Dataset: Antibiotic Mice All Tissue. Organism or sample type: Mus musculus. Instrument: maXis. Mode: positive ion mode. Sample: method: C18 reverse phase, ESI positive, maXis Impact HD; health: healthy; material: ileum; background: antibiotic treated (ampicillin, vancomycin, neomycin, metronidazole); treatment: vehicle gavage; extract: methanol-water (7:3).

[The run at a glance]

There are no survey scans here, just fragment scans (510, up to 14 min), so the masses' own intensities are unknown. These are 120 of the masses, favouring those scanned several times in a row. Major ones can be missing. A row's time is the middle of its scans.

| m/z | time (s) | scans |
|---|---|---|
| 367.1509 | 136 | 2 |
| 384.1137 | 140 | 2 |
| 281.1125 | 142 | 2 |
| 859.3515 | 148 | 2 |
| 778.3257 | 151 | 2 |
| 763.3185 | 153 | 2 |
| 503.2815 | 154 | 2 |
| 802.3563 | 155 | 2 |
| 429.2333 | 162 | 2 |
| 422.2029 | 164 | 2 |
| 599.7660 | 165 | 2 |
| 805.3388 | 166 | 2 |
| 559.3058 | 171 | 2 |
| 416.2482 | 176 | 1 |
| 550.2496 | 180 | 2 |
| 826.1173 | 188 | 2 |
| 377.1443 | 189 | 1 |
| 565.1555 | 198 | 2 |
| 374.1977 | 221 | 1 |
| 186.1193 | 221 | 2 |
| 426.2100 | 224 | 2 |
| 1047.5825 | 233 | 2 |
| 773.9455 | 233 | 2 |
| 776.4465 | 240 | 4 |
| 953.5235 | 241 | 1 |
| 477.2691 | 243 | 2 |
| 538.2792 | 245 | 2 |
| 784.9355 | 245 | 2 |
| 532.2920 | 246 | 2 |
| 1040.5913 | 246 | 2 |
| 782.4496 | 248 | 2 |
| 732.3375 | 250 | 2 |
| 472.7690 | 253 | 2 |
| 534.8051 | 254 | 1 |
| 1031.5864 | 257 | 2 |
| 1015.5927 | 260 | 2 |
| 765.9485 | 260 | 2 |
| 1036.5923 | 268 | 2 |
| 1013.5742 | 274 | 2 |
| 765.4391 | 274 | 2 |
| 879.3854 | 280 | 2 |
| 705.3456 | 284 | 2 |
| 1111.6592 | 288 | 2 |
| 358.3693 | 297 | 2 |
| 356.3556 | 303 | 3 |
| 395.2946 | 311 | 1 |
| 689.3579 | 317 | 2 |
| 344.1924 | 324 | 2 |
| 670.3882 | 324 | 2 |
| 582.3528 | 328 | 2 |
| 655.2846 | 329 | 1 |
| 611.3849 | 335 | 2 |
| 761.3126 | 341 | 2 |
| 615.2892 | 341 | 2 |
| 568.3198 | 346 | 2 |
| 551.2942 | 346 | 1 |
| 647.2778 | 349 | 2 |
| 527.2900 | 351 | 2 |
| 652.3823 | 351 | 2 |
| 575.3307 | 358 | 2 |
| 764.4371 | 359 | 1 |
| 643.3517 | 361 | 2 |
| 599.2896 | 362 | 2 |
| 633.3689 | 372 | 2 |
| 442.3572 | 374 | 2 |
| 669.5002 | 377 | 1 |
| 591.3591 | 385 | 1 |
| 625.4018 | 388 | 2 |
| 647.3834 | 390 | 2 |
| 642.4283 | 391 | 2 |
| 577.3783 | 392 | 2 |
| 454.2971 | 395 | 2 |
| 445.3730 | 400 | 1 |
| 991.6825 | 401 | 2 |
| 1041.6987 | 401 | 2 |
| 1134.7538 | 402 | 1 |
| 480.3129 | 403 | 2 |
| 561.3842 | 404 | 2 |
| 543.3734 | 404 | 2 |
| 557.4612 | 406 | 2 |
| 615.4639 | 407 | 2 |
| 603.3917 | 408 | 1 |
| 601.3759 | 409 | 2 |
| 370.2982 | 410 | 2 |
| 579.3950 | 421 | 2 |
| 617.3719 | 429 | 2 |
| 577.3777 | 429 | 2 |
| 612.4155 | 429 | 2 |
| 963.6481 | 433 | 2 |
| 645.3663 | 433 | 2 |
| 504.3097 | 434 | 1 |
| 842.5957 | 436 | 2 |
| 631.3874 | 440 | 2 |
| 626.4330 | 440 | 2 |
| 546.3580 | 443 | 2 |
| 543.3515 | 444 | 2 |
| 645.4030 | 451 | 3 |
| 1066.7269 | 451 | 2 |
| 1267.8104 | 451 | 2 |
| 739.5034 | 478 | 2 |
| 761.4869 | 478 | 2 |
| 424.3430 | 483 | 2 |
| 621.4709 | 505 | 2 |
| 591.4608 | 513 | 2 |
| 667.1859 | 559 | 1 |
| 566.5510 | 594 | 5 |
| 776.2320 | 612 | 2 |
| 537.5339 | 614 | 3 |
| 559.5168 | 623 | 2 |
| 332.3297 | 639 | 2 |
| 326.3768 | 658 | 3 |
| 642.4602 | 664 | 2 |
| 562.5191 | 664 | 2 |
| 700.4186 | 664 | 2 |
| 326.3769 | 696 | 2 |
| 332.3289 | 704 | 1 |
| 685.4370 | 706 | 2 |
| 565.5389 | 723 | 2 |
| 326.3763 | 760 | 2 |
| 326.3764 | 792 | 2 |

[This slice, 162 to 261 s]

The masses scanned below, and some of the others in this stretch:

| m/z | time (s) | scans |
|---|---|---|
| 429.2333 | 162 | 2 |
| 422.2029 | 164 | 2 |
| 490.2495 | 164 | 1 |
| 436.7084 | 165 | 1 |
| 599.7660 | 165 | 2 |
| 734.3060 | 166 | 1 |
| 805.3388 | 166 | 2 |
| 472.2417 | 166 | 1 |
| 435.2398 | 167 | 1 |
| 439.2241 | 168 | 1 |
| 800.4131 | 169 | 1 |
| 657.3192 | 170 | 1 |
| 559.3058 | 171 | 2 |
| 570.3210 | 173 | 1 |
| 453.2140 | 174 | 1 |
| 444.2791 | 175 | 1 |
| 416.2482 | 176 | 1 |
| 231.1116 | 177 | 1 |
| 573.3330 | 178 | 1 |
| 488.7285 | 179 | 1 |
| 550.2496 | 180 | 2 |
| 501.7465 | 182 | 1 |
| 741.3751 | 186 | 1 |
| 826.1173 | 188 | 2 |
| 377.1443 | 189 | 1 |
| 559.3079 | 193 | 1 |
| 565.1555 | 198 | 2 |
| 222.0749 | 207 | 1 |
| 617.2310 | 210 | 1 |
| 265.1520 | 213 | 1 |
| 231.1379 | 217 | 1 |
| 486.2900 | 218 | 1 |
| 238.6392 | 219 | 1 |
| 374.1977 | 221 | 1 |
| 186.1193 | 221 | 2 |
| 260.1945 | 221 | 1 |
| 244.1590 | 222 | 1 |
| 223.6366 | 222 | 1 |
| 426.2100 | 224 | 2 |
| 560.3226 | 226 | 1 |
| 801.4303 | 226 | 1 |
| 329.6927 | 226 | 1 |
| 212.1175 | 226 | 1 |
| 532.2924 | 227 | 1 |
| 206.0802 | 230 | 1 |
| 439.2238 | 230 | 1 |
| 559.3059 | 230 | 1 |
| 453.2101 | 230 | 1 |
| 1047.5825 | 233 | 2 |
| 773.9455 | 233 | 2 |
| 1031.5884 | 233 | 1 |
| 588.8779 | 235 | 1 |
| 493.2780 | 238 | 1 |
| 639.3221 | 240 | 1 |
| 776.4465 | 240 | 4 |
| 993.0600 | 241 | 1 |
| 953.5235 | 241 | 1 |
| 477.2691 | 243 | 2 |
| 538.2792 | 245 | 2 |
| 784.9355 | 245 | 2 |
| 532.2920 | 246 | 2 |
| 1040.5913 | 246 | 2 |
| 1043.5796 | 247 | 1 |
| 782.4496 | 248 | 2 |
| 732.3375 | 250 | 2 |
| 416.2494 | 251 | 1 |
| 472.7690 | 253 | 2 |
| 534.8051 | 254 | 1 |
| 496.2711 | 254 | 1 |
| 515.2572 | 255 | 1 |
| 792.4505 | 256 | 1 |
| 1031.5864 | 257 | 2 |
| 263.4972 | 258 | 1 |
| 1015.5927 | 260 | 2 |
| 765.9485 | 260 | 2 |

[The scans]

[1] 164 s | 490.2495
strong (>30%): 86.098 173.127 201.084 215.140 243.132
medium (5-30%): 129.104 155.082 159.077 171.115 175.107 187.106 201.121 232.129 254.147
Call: Ion C20H36N5O9+, likely [M+H]+ of C20H35N5O9; structure open.
Assigned peaks: 86.098 C5H12N+; 129.104 C6H13N2O+; 155.082 C7H11N2O2+; 159.077 C6H11N2O3+; 171.115 C8H15N2O2+; 175.107 C7H15N2O3+; 215.140 C10H19N2O3+; 232.129 C9H18N3O4+; 254.147 C7H20N5O5+
Possible structures for C20H35N5O9 [M+H]+ (probability): CC(C)CC(NC(=O)C(CO)NC(=O)C(C)N)C(=O)NC(CCC(=O)O)C(=O)NC(C)C(=O)O (in silico): 0.11; CCC(C)C(NC(=O)C(N)CO)C(=O)NC(CCC(=O)O)C(=O)NC(C)C(=O)NC(C)C(=O)O (in silico): 0.03; something else: 0.86

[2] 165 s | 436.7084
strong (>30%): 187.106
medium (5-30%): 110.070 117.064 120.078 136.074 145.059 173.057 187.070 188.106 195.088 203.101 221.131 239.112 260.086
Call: Low-mass fragments fit 145.059 C5H9N2O3+. No confident formula. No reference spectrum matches.

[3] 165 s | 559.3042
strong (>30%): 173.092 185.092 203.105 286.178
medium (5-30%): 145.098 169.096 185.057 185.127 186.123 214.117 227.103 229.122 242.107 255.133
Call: Ion formula probably C24H43N6O9+. The call may need more than this one scan.
Assigned peaks: 145.098 C6H13N2O2+; 173.092 C7H13N2O3+; 185.092 C8H13N2O3+; 229.122 C15H17O2+; 242.107 C5H16N5O6+

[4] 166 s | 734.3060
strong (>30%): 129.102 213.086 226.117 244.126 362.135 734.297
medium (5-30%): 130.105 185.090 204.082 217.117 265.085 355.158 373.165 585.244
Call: Ion C29H48N7O13S+, likely [M+H]+ of C29H47N7O13S; structure open. A better scan would help confirm this.
Assigned peaks: 129.102 C6H13N2O+; 244.126 C5H18N5O6+; 734.297 precursor

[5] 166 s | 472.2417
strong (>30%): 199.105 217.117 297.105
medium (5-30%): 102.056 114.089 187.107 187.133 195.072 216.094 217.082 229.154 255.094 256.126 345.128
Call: Ion formula probably C20H34N5O8+. Another ion of the same compound would help confirm this.
Assigned peaks: 102.056 C4H8NO2+; 187.107 C8H15N2O3+; 187.133 C10H19O3+; 195.072 C4H11N4O5+; 199.105 C4H15N4O5+; 217.082 C8H13N2O5+; 229.154 C11H21N2O3+; 256.126 C6H18N5O6+; 345.128 C14H21N2O8+

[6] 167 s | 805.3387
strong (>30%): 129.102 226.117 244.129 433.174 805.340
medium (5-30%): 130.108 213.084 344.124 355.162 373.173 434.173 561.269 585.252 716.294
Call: Ion formula probably C32H53N8O14S+.
Assigned peaks: 129.102 C6H13N2O+; 716.294 C29H46N7O12S+; 805.340 precursor

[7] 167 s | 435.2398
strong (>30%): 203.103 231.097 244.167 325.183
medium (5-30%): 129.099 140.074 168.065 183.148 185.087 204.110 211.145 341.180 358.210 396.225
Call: Probably not a sample metabolite as such: magnesium adduct ion, MgC15H38N3O8Na+.

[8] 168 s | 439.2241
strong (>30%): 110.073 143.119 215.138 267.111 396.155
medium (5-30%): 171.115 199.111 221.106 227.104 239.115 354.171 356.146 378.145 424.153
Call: Low-mass fragments fit 143.119 C7H15N2O+. Candidate ion formulas, none certain: C25H31N2O5+, score 0.08. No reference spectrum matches.

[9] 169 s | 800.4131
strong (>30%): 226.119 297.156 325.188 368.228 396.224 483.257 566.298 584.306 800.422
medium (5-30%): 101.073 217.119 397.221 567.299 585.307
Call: Ion formula probably C34H58N9O13+.
Assigned peaks: 101.073 C4H9N2O+; 226.119 C10H16N3O3+; 800.422 precursor

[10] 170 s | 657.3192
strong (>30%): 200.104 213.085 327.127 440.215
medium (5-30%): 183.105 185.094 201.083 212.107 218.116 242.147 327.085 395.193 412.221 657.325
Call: No confident formula. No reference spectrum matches.

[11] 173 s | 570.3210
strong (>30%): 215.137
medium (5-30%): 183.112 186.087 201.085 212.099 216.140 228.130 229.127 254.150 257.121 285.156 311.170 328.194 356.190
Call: Ion C25H44N7O8+, likely [M+H]+ of C25H43N7O8; structure open.
Assigned peaks: 183.112 C9H15N2O2+; 186.087 C7H12N3O3+; 228.130 C5H18N5O5+; 254.150 C12H20N3O3+

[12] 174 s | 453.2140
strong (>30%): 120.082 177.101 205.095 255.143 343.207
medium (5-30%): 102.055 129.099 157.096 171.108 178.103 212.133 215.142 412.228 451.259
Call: Ion formula probably C24H29N4O5+. A better scan would help confirm this.
Assigned peaks: 102.055 C4H8NO2+; 120.082 C8H10N+; 157.096 C7H13N2O2+; 177.101 C10H13N2O+; 215.142 C15H19O+; 255.143 C11H19N4O3+

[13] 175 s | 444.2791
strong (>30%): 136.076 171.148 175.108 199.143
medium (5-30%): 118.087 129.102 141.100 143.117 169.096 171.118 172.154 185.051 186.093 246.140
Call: Low-mass fragments fit 118.087 C5H12NO2+. No confident formula. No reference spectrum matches.

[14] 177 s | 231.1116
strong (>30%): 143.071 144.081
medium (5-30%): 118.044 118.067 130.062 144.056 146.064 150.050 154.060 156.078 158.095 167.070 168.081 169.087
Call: Composition C13H15N2O2+; not identified further. A better scan would help confirm this. Some main peaks are unassigned, so the spectrum may be mixed.

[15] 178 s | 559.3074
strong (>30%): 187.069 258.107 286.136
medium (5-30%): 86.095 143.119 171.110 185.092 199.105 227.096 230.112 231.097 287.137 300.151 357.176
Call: Ion C24H43N6O9+, likely [M+H]+ of C24H42N6O9; structure open.
Assigned peaks: 86.095 C5H12N+; 143.119 C7H15N2O+; 185.092 C8H13N2O3+; 199.105 C4H15N4O5+; 227.096 C5H15N4O6+

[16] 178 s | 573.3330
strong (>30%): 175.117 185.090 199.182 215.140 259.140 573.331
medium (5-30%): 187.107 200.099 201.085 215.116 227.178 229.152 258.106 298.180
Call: No confident formula. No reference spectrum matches.

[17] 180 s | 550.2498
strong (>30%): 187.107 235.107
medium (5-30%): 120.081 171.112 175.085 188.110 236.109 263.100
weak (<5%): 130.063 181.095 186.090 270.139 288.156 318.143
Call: Ion C25H36N5O9+, likely [M+H]+ of C25H35N5O9; structure open. Likely class: Polypeptides.
Assigned peaks: 120.081 C8H10N+; 171.112 C8H15N2O2+; 186.090 C12H12NO+; 187.107 C8H15N2O3+; 235.107 C12H15N2O3+; 288.156 C12H22N3O5+
Possible structures for C25H35N5O9 [M+H]+ (probability): CC(NC(=O)C1CCCN1C(=O)C(NC(=O)C(Cc1ccccc1)NC(=O)C(N)CC(=O)O)C(C)O)C(=O)O (in silico): 0.21; something else: 0.79

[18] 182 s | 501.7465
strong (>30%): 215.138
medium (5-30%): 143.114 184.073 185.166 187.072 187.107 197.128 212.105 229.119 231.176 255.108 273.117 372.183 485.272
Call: No confident formula. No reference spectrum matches.

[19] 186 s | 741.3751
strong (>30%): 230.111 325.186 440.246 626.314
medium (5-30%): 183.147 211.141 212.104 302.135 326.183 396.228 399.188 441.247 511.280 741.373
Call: Ion formula probably C32H53N8O12+.
Assigned peaks: 212.104 C9H14N3O3+; 741.373 precursor

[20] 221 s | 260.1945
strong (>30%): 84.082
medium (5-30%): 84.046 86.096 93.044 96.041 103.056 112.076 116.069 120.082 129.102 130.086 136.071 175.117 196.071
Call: Low-mass fragments fit 86.096 C5H12N+. Often a marker: 86.096 (leucine or isoleucine immonium); isomers are possible. No confident formula. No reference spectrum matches.

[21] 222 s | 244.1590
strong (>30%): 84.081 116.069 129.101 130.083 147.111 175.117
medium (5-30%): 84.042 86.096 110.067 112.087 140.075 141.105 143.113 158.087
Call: Low-mass fragments fit 147.111 C6H15N2O2+, 86.096 C5H12N+, 84.081 C5H10N+. Often a marker: 86.096 (leucine or isoleucine immonium), 84.081 (lysine or pipecolate immonium); isomers are possible. No confident formula. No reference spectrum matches.

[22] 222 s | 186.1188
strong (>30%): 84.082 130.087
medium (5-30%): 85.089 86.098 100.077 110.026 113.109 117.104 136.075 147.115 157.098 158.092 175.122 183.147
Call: Low-mass fragments fit 113.109 C6H13N2+. No confident formula. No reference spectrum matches.

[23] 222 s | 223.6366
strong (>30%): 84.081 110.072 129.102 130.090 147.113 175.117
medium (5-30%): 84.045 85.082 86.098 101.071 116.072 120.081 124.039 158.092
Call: No confident formula. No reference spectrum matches.

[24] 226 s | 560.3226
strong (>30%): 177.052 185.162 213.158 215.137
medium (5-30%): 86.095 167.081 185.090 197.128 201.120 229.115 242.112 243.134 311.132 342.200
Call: Ion formula probably C25H46N5O9+. The call may need more than this one scan.
Assigned peaks: 86.095 C5H12N+; 167.081 C8H11N2O2+; 177.052 C5H9N2O5+; 197.128 C10H17N2O2+; 229.115 C5H17N4O6+; 243.134 C11H19N2O4+; 311.132 C12H23O9+

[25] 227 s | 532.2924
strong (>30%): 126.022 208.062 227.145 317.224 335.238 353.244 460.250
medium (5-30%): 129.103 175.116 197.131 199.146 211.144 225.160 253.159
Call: Ion C26H46NO8S+, likely [M+H]+ of C26H45NO8S; structure open.
Assigned peaks: 126.022 C2H8NO3S+; 175.116 C9H19OS+; 197.131 C15H17+; 208.062 C10H10NO4+; 253.159 C18H21O+; 317.224 C24H29+; 460.250 C26H38NO4S+
Possible structures for C26H45NO8S [M+H]+ (probability): CC(CCC(=O)NCCS(=O)(=O)O)C1CCC2(O)C3C(O)CC4CC(O)CC(O)C4(C)C3CCC12C: 0.04; CC(CCC(=O)NCCS(=O)(=O)O)C1CCC2C3C(O)C(O)C4CC(O)CCC4(C)C3CC(O)C12C (in silico): 0.03; CC(CCC(=O)NCCS(=O)(=O)O)C1CCC2C3C(O)CC4CC(O)CC(O)C4(C)C3CC(O)C12C (in silico): 0.03; something else: 0.90

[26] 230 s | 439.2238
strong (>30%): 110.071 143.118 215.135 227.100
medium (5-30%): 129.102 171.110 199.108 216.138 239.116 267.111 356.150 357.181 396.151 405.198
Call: No confident formula. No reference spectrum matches.

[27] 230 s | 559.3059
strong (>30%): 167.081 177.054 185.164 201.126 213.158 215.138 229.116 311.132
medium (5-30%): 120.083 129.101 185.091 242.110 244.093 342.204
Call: No confident formula. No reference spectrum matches.

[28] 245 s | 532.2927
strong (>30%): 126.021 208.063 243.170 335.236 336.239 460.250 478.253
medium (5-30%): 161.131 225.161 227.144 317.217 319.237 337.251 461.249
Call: Ion C26H46NO8S+, likely [M+H]+ of C26H45NO8S; structure open.
Assigned peaks: 126.021 C2H8NO3S+; 208.063 C7H14NO4S+; 227.144 C16H19O+; 335.236 C24H31O+; 337.251 C24H33O+; 460.250 C26H38NO4S+
Possible structures for C26H45NO8S [M+H]+ (probability): CC(CCC(=O)NCCS(=O)(=O)O)C1CCC2C3C(O)C(O)C4CC(O)C(O)CC4(C)C3CCC12C (in silico): 0.08; CC(CCC(=O)NCCS(=O)(=O)O)C1CCC2C3C(O)CC4C(O)C(O)CCC4(C)C3CC(O)C12C: 0.07; CC(CCC(=O)NCCS(=O)(=O)O)C1CCC2(O)C3C(O)CC4CC(O)CC(O)C4(C)C3CCC12C: 0.05; CC(CCC(=O)NCCS(=O)(=O)O)C1CCC2C3C(O)C(O)C4CC(O)CCC4(C)C3CC(O)C12C (in silico): 0.03; something else: 0.77

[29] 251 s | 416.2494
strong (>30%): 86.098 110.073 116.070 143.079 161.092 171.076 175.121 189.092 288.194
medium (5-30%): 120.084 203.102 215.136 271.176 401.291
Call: Low-mass fragments fit 116.070 C5H10NO2+, 86.098 C5H12N+. Often a marker: 86.098 (leucine or isoleucine immonium); isomers are possible. No confident formula. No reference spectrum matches.

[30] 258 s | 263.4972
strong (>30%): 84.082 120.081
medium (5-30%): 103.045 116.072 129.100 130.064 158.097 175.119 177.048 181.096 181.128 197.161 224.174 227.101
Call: No confident formula. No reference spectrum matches.

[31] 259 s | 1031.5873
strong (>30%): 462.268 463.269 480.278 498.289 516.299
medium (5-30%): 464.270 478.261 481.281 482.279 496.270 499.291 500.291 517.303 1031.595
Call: Composition C52H91N2O14S2+; not identified further.

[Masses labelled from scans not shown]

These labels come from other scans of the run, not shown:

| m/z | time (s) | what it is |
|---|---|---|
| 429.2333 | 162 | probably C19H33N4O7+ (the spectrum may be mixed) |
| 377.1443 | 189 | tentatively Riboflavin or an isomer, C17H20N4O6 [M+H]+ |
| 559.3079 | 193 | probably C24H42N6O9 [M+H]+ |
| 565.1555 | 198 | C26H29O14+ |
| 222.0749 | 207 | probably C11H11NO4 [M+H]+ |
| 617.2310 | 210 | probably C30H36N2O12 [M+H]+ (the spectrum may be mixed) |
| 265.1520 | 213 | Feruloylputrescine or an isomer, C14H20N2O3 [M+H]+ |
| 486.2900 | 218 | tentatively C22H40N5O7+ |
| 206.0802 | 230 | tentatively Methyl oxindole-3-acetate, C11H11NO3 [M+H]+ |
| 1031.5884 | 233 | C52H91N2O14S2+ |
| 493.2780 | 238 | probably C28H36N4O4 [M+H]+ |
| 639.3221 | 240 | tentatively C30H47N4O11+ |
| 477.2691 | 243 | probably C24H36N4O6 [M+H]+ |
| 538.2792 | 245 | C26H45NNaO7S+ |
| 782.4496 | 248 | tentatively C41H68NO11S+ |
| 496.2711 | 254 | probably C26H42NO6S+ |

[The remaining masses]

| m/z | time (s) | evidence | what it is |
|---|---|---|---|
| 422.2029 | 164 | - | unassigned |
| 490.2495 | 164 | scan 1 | probably C20H35N5O9 [M+H]+ |
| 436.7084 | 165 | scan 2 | unassigned |
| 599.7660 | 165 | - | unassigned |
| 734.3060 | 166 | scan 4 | probably C29H47N7O13S [M+H]+ |
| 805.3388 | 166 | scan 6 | tentatively C32H53N8O14S+ |
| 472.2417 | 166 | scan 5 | tentatively C20H34N5O8+ |
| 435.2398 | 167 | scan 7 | probably a magnesium adduct ion |
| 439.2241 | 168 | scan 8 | unassigned |
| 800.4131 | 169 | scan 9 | tentatively C34H58N9O13+ |
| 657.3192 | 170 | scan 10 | unassigned |
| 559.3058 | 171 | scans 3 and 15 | probably C24H42N6O9 [M+H]+ |
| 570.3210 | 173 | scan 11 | probably C25H43N7O8 [M+H]+ |
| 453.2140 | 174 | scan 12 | tentatively C24H29N4O5+ |
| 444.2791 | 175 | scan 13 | unassigned |
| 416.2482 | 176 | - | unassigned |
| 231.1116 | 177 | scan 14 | probably C13H15N2O2+ (the spectrum may be mixed) |
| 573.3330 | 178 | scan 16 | unassigned |
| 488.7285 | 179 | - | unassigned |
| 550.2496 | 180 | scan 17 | probably C25H35N5O9 [M+H]+ |
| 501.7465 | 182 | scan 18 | unassigned |
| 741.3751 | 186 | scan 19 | tentatively C32H53N8O12+ |
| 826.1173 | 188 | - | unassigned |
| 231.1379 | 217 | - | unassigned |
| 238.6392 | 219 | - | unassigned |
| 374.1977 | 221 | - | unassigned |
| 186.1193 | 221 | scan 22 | unassigned |
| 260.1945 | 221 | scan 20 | unassigned |
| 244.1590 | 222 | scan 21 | unassigned |
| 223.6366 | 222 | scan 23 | unassigned |
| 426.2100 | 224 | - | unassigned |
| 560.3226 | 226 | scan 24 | tentatively C25H46N5O9+ |
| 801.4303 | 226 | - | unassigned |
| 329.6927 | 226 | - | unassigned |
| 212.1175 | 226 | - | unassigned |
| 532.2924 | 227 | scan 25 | probably C26H45NO8S [M+H]+ |
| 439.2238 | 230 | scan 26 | unassigned |
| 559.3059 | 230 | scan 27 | unassigned |
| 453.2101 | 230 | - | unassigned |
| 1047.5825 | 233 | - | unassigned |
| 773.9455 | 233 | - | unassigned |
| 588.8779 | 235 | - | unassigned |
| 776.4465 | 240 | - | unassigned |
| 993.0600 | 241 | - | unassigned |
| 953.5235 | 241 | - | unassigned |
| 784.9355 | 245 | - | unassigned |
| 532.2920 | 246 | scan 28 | probably C26H45NO8S [M+H]+ |
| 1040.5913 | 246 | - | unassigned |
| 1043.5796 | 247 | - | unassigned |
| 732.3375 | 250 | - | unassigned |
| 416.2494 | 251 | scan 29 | unassigned |
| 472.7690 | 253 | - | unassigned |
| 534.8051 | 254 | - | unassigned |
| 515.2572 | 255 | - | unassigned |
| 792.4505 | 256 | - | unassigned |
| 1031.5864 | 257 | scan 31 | C52H91N2O14S2+ |
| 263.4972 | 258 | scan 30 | unassigned |
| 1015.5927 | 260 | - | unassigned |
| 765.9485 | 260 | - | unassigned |